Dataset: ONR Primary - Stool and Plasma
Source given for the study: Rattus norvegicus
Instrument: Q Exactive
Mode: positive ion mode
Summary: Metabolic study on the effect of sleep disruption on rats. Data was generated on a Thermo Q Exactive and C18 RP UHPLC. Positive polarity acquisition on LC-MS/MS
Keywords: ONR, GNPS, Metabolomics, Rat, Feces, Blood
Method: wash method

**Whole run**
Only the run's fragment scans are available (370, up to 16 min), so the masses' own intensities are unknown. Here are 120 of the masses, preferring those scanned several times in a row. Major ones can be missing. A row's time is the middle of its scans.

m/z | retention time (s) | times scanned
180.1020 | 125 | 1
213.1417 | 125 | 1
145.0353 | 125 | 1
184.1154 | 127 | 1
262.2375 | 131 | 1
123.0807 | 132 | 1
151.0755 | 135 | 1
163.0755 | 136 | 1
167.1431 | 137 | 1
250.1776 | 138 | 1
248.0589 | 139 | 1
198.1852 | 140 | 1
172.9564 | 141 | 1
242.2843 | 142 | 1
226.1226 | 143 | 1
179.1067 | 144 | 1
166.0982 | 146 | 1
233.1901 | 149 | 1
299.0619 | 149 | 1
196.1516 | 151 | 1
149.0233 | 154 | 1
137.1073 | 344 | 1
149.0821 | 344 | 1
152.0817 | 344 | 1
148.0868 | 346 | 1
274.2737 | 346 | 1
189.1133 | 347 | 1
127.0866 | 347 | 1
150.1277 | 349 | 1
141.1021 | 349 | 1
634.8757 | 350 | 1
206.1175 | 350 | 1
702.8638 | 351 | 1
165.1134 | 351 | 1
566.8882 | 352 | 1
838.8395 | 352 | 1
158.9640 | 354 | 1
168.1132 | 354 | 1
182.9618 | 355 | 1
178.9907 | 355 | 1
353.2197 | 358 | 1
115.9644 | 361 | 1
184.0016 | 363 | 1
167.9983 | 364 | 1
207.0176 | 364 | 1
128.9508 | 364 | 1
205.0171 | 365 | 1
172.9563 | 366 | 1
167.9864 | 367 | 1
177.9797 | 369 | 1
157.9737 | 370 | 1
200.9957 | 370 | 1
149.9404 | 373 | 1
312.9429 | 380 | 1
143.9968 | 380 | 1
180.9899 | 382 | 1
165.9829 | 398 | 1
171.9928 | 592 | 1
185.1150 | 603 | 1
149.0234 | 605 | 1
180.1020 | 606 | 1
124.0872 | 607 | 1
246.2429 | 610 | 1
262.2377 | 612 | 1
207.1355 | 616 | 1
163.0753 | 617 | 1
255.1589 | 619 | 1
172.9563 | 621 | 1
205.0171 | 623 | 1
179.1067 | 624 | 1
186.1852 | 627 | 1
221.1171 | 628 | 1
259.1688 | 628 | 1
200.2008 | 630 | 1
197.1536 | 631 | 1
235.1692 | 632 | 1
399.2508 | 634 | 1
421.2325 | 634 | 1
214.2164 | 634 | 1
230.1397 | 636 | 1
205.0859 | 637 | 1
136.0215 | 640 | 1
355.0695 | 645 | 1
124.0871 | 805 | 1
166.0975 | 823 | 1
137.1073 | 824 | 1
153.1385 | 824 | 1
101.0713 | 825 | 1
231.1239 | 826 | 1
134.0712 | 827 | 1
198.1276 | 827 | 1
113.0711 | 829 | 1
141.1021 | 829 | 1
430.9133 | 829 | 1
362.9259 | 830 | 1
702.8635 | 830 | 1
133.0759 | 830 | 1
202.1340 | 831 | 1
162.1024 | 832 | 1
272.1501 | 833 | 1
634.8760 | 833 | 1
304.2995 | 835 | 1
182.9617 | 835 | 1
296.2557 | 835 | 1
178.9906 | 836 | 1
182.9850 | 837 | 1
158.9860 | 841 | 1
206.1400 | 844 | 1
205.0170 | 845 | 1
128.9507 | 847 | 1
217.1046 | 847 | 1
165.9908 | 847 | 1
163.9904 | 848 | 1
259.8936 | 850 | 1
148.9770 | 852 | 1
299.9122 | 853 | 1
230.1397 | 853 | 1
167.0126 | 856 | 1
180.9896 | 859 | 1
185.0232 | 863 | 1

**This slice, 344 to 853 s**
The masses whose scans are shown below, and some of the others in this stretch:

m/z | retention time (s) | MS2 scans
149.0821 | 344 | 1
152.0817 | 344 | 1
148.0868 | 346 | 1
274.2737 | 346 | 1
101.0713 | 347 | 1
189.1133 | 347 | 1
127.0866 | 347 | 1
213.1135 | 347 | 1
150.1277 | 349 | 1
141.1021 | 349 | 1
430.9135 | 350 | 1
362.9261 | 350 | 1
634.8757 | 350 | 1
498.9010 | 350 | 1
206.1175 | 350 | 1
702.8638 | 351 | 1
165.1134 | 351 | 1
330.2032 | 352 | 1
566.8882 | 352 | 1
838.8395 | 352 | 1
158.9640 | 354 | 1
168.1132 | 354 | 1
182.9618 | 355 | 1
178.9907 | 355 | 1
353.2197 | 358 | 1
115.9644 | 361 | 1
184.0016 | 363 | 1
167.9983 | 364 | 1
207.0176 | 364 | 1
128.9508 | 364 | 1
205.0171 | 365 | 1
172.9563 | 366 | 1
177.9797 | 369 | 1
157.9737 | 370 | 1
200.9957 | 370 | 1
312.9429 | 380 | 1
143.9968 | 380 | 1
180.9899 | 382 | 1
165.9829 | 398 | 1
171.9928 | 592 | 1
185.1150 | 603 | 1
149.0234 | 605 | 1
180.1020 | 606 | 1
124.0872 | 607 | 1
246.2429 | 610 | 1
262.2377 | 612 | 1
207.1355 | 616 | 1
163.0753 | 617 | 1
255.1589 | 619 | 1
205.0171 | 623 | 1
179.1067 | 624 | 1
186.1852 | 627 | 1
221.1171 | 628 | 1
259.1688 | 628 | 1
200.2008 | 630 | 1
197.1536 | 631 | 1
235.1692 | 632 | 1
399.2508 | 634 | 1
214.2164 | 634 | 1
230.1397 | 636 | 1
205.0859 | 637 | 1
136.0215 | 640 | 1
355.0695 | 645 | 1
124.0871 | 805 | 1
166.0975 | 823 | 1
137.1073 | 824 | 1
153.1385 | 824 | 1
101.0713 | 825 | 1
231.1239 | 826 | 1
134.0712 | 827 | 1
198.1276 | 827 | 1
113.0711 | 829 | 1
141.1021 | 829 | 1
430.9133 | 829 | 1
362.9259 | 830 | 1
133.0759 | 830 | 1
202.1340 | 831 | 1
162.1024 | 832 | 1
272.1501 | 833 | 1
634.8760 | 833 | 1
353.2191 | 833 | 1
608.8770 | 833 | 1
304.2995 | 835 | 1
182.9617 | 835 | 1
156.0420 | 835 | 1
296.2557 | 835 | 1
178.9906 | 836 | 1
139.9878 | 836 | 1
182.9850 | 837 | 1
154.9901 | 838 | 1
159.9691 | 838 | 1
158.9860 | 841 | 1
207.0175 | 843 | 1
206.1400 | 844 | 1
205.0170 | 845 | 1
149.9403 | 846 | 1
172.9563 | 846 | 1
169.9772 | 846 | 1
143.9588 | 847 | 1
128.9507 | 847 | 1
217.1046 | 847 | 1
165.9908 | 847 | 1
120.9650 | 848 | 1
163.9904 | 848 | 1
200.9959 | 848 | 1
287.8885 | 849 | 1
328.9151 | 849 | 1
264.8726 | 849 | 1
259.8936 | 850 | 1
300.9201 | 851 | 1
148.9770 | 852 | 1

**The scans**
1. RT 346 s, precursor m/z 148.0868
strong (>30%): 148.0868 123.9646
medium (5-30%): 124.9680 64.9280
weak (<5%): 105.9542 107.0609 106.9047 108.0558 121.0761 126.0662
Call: Tentative composition C8H10N3+. Much of the strong signal is not assigned to this ion.

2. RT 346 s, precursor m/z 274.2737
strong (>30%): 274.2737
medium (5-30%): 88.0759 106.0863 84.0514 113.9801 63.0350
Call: Composition C16H36NO2+; not identified further.
Peak formulas, by exact mass: 274.2737 = C16H36NO2+ (precursor); 106.0863 = C4H12NO2+ (C12H24 lost); 88.0759 = C4H10NO+ (C12H26O lost)

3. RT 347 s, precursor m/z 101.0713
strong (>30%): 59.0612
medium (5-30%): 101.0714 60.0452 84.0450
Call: Ion C4H9N2O+, likely [M+H]+ of C4H8N2O; structure open. Class: Carboxylic acids and derivatives.
Peak formulas, by exact mass: 101.0714 = C4H9N2O+ (precursor); 84.0450 = C4H6NO+ (NH3 lost); 60.0452 = C2H6NO+ (C2H3N lost); 59.0612 = C2H7N2+ (C2H2O lost)
Ranked candidates for C4H8N2O [M+H]+: N-(1-aminoethylidene)acetamide, CC(=O)N=C(C)N, p=0.10; N-(methyliminomethyl)acetamide, CN=CNC(C)=O, p=0.05; something else, p=0.85

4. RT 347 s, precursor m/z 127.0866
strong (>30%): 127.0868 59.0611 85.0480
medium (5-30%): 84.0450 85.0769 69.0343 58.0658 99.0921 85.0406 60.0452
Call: Ion C6H11N2O+, likely [M+H]+ of C6H10N2O; structure open.
Peak formulas, by exact mass: 127.0868 = C6H11N2O+ (precursor); 99.0921 = C5H11N2+ (CO lost); 85.0769 = C4H9N2+ (C2H2O lost); 85.0406 = C3H5N2O+ (C3H6 lost); 84.0450 = C4H6NO+ (C2H5N lost); 69.0343 = C4H5O+ (C2H6N2 lost); 60.0452 = C2H6NO+ (C4H5N lost); 59.0611 = C2H7N2+ (C4H4O lost); 58.0658 = C3H8N+ (C3H3NO lost)

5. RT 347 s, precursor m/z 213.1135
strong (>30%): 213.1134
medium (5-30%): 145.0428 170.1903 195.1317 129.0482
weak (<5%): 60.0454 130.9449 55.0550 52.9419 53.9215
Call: Tentative composition C12H13N4+. This ion alone may not settle the call.

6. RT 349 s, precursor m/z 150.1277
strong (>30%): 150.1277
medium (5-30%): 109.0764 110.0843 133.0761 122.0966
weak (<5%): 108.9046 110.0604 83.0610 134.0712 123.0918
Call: Composition C10H16N+; not identified further.

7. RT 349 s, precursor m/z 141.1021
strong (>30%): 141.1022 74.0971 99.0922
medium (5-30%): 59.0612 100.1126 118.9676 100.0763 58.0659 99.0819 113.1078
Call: Ion C7H13N2O+, likely [M+H]+ of C7H12N2O; structure open.
Peak formulas, by exact mass: 141.1022 = C7H13N2O+ (precursor); 113.1078 = C6H13N2+ (CO lost); 100.0763 = C5H10NO+ (C2H3N lost); 99.0922 = C5H11N2+ (C2H2O lost); 74.0971 = C4H12N+ (C3HNO lost); 59.0612 = C2H7N2+ (C5H6O lost); 58.0659 = C3H8N+ (C4H5NO lost)

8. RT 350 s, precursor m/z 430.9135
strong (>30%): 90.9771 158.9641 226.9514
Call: Reads as salt cluster ion.

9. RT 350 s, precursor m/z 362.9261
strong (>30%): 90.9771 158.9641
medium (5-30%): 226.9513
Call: Reads as salt cluster ion.

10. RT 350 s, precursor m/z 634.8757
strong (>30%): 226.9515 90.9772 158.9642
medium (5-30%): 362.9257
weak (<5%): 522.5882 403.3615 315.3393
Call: Reads as salt cluster ion.

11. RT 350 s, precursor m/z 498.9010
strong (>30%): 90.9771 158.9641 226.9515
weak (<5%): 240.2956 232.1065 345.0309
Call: Reads as salt cluster ion.

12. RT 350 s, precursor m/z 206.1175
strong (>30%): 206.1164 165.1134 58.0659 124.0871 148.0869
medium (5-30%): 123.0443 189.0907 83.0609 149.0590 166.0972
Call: Composition C12H16NO2+; not identified further. A better scan would help confirm this.

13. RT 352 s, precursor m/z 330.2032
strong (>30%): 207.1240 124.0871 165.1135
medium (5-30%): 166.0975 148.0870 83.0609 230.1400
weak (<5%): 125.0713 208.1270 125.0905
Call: Tentative composition C16H24N7O+. This ion alone may not settle the call.
Peak formulas, by exact mass: 230.1400 = C12H16N5+ (C4H8N2O lost); 207.1240 = C10H15N4O+ (C6H9N3 lost); 166.0975 = C8H12N3O+ (C8H12N4 lost); 165.1135 = C8H13N4+ (C8H11N3O lost); 148.0870 = C8H10N3+ (C8H14N4O lost); 125.0713 = C6H9N2O+; 124.0871 = C6H10N3+; 83.0609 = C4H7N2+

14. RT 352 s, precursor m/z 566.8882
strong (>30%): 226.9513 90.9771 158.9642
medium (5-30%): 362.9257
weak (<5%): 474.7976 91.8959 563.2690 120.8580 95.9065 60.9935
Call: Reads as salt cluster ion.

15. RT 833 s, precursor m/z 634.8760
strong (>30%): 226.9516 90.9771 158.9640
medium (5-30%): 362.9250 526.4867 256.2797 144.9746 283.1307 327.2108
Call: Reads as salt cluster ion.

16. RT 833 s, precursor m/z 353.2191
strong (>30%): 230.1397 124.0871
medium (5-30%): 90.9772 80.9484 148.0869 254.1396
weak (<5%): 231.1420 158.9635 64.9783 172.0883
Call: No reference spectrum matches. No formula scored well.

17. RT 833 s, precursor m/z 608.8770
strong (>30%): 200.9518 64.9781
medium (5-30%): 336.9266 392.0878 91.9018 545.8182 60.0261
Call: Reads as inorganic or metal-containing ion.

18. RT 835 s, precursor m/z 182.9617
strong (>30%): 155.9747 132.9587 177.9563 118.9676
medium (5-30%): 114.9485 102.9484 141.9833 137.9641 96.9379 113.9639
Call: Reads as inorganic or metal-containing ion.

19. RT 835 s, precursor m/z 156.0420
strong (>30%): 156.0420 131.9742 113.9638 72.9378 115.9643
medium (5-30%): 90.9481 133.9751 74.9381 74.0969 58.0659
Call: Reads as inorganic or metal-containing ion. A better scan would help confirm this.

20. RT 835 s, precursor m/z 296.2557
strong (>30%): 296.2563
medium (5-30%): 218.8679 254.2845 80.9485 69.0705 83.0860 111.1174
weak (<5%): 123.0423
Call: Composition C16H35NNaO2+; not identified further. This ion alone may not settle the call.

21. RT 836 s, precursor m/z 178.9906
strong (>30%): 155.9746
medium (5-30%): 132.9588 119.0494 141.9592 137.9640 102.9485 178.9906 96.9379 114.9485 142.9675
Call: Reads as inorganic or metal-containing ion.

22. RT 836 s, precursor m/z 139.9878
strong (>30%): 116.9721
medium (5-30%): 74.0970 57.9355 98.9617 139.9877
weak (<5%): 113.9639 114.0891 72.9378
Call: Reads as nickel adduct ion (NiC4H6N2+).

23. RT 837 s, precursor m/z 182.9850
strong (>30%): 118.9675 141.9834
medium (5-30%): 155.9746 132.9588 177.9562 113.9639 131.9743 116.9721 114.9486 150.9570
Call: Reads as inorganic or metal-containing ion.

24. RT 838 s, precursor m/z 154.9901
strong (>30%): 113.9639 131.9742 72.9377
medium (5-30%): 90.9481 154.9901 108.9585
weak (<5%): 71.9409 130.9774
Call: Reads as inorganic or metal-containing ion.

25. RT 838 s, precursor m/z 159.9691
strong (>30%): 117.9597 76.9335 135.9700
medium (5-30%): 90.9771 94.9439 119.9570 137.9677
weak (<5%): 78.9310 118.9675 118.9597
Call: Reads as inorganic or metal-containing ion.

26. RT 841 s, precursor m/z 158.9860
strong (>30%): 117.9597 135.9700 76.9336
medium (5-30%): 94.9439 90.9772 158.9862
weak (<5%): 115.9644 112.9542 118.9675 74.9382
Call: Reads as inorganic or metal-containing ion.

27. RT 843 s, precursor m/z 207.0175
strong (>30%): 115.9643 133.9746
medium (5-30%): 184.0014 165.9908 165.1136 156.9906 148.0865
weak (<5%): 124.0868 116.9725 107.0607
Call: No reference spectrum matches. No formula scored well.

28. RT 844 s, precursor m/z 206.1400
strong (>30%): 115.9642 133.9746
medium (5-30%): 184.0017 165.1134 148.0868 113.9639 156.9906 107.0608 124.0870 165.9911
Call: Tentative composition C10H16N5+. This ion alone may not settle the call. Much of the strong signal is not assigned to this ion.

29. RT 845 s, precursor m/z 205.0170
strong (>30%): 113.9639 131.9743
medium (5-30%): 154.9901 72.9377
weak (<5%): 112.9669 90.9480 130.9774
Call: Reads as inorganic or metal-containing ion.

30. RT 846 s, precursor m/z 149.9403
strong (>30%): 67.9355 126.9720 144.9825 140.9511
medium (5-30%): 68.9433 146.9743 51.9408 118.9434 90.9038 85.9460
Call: Reads as inorganic or metal-containing ion.

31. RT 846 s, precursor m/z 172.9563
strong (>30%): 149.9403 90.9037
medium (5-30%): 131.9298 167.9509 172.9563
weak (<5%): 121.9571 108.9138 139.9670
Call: Reads as inorganic or metal-containing ion.

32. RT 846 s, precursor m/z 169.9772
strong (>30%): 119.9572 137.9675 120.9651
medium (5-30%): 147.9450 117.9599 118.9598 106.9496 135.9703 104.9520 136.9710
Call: Reads as inorganic or metal-containing ion.

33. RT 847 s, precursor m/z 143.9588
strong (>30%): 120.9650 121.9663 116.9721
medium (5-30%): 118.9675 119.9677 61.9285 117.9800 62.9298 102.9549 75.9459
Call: Reads as inorganic or metal-containing ion.

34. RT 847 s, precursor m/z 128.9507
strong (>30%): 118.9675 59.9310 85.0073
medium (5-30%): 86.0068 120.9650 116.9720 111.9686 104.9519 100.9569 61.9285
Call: Reads as inorganic or metal-containing ion.

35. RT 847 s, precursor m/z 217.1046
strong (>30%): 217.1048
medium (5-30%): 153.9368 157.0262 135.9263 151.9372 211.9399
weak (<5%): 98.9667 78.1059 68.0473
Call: Reads as inorganic or metal-containing ion. A better scan would help confirm this.

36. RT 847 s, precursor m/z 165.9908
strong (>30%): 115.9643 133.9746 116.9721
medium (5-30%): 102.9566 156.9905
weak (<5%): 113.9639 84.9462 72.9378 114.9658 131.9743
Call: Reads as inorganic or metal-containing ion.

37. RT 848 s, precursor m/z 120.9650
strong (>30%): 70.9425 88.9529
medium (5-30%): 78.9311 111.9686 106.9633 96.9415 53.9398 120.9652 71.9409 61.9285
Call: Reads as inorganic or metal-containing ion.

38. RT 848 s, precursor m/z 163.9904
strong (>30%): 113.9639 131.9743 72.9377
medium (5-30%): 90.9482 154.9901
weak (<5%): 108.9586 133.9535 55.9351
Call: Reads as inorganic or metal-containing ion.

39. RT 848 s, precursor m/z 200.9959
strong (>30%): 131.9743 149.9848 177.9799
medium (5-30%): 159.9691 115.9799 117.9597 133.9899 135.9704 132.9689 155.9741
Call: Reads as inorganic or metal-containing ion.

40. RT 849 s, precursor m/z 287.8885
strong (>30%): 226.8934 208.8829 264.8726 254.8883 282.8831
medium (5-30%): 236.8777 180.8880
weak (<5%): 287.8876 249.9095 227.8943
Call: Reads as inorganic or metal-containing ion.

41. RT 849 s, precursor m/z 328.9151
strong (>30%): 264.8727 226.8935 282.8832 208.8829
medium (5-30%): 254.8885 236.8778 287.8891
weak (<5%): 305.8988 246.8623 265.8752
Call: Reads as inorganic or metal-containing ion.

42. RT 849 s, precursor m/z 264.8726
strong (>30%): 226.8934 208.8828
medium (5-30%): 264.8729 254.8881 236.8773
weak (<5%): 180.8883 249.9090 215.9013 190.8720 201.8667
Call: Reads as inorganic or metal-containing ion.

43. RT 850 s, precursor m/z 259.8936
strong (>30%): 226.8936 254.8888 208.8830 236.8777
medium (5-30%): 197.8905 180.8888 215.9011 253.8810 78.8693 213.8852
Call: Reads as inorganic or metal-containing ion.

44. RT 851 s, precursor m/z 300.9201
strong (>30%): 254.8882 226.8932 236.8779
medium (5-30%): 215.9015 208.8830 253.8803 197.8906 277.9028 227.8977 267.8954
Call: Reads as inorganic or metal-containing ion.

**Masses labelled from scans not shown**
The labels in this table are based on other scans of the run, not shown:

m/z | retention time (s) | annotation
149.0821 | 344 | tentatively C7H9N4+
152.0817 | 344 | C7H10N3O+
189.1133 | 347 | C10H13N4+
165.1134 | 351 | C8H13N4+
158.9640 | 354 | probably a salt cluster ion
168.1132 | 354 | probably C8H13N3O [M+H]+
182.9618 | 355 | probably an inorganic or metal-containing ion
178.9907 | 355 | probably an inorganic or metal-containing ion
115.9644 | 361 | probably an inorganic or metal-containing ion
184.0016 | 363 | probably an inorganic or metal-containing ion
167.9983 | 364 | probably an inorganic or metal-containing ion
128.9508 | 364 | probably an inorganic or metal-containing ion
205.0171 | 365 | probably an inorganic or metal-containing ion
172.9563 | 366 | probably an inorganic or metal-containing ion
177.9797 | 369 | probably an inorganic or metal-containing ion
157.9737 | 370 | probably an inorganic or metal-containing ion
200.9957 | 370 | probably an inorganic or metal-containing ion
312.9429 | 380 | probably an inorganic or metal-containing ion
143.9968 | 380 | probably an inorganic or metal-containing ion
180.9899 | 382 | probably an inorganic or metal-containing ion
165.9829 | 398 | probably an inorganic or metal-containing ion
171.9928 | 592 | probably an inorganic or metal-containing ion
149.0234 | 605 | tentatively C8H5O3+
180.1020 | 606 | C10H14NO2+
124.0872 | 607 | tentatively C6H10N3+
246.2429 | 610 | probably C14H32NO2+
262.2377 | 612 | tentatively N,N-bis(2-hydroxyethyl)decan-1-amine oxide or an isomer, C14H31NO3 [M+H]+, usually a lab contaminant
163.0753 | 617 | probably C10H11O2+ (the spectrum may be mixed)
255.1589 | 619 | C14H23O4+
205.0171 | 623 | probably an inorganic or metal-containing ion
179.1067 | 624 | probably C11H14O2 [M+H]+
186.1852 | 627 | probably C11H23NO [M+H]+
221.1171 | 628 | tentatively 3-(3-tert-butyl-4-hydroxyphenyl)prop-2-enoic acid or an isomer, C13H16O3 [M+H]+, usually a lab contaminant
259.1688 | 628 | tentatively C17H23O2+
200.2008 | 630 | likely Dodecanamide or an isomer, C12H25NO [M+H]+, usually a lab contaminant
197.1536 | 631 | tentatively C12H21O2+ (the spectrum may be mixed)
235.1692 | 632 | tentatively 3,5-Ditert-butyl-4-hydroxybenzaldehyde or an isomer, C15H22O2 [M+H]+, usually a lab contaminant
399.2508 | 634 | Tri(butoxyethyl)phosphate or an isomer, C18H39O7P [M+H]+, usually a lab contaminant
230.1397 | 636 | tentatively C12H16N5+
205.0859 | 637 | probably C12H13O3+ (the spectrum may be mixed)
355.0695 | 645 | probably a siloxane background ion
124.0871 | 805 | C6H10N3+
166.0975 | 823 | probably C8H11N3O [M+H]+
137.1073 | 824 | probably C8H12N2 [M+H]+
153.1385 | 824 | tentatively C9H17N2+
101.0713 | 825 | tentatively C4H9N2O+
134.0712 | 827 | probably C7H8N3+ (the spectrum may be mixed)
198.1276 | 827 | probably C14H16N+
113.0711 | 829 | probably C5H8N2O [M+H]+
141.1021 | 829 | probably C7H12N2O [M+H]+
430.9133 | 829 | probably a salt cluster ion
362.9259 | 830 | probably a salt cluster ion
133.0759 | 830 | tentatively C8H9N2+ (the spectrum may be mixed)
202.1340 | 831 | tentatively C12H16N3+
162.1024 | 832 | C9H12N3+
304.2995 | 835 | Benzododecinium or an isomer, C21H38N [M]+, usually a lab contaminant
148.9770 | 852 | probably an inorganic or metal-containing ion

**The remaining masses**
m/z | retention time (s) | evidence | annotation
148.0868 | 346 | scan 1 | tentatively C8H10N3+ (the spectrum may be mixed)
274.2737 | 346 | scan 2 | C16H36NO2+
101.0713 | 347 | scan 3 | probably C4H8N2O [M+H]+
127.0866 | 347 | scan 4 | probably C6H10N2O [M+H]+
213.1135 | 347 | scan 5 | tentatively C12H13N4+
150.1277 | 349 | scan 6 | probably C10H16N+
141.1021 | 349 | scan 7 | probably C7H12N2O [M+H]+
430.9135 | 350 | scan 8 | probably a salt cluster ion
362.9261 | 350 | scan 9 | probably a salt cluster ion
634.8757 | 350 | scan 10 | probably a salt cluster ion
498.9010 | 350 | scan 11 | probably a salt cluster ion
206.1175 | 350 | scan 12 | probably C12H16NO2+
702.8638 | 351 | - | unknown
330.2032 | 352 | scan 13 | tentatively C16H24N7O+
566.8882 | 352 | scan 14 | probably a salt cluster ion
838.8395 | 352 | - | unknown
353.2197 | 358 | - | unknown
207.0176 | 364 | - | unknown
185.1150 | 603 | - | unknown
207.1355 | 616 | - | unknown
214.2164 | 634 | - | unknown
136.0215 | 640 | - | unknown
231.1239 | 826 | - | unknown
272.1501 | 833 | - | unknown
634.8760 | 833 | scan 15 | probably a salt cluster ion
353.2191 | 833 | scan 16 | unknown
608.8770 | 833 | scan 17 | probably an inorganic or metal-containing ion
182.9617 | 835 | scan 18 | probably an inorganic or metal-containing ion
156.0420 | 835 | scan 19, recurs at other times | probably an inorganic or metal-containing ion (perhaps background, or a peak's tail)
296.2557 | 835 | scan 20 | probably C16H35NNaO2+
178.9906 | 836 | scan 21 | probably an inorganic or metal-containing ion
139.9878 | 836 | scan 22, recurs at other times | probably a nickel adduct ion (perhaps background, or a peak's tail)
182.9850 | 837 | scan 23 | probably an inorganic or metal-containing ion
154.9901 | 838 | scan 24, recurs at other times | probably an inorganic or metal-containing ion (perhaps background, or a peak's tail)
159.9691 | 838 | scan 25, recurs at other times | probably an inorganic or metal-containing ion (perhaps background, or a peak's tail)
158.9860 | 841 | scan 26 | probably an inorganic or metal-containing ion
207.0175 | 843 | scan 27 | unknown
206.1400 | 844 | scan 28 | tentatively C10H16N5+ (the spectrum may be mixed)
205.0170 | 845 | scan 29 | probably an inorganic or metal-containing ion
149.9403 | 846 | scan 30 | probably an inorganic or metal-containing ion
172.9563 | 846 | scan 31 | probably an inorganic or metal-containing ion
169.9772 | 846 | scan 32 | probably an inorganic or metal-containing ion
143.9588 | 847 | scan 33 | probably an inorganic or metal-containing ion
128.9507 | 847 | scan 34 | probably an inorganic or metal-containing ion
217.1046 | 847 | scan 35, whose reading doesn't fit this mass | unknown
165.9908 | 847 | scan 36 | probably an inorganic or metal-containing ion
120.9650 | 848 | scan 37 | probably an inorganic or metal-containing ion
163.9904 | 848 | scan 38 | probably an inorganic or metal-containing ion
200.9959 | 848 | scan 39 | probably an inorganic or metal-containing ion
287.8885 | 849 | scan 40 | probably an inorganic or metal-containing ion
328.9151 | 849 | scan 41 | probably an inorganic or metal-containing ion
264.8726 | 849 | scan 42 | probably an inorganic or metal-containing ion
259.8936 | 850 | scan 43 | probably an inorganic or metal-containing ion
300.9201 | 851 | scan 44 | probably an inorganic or metal-containing ion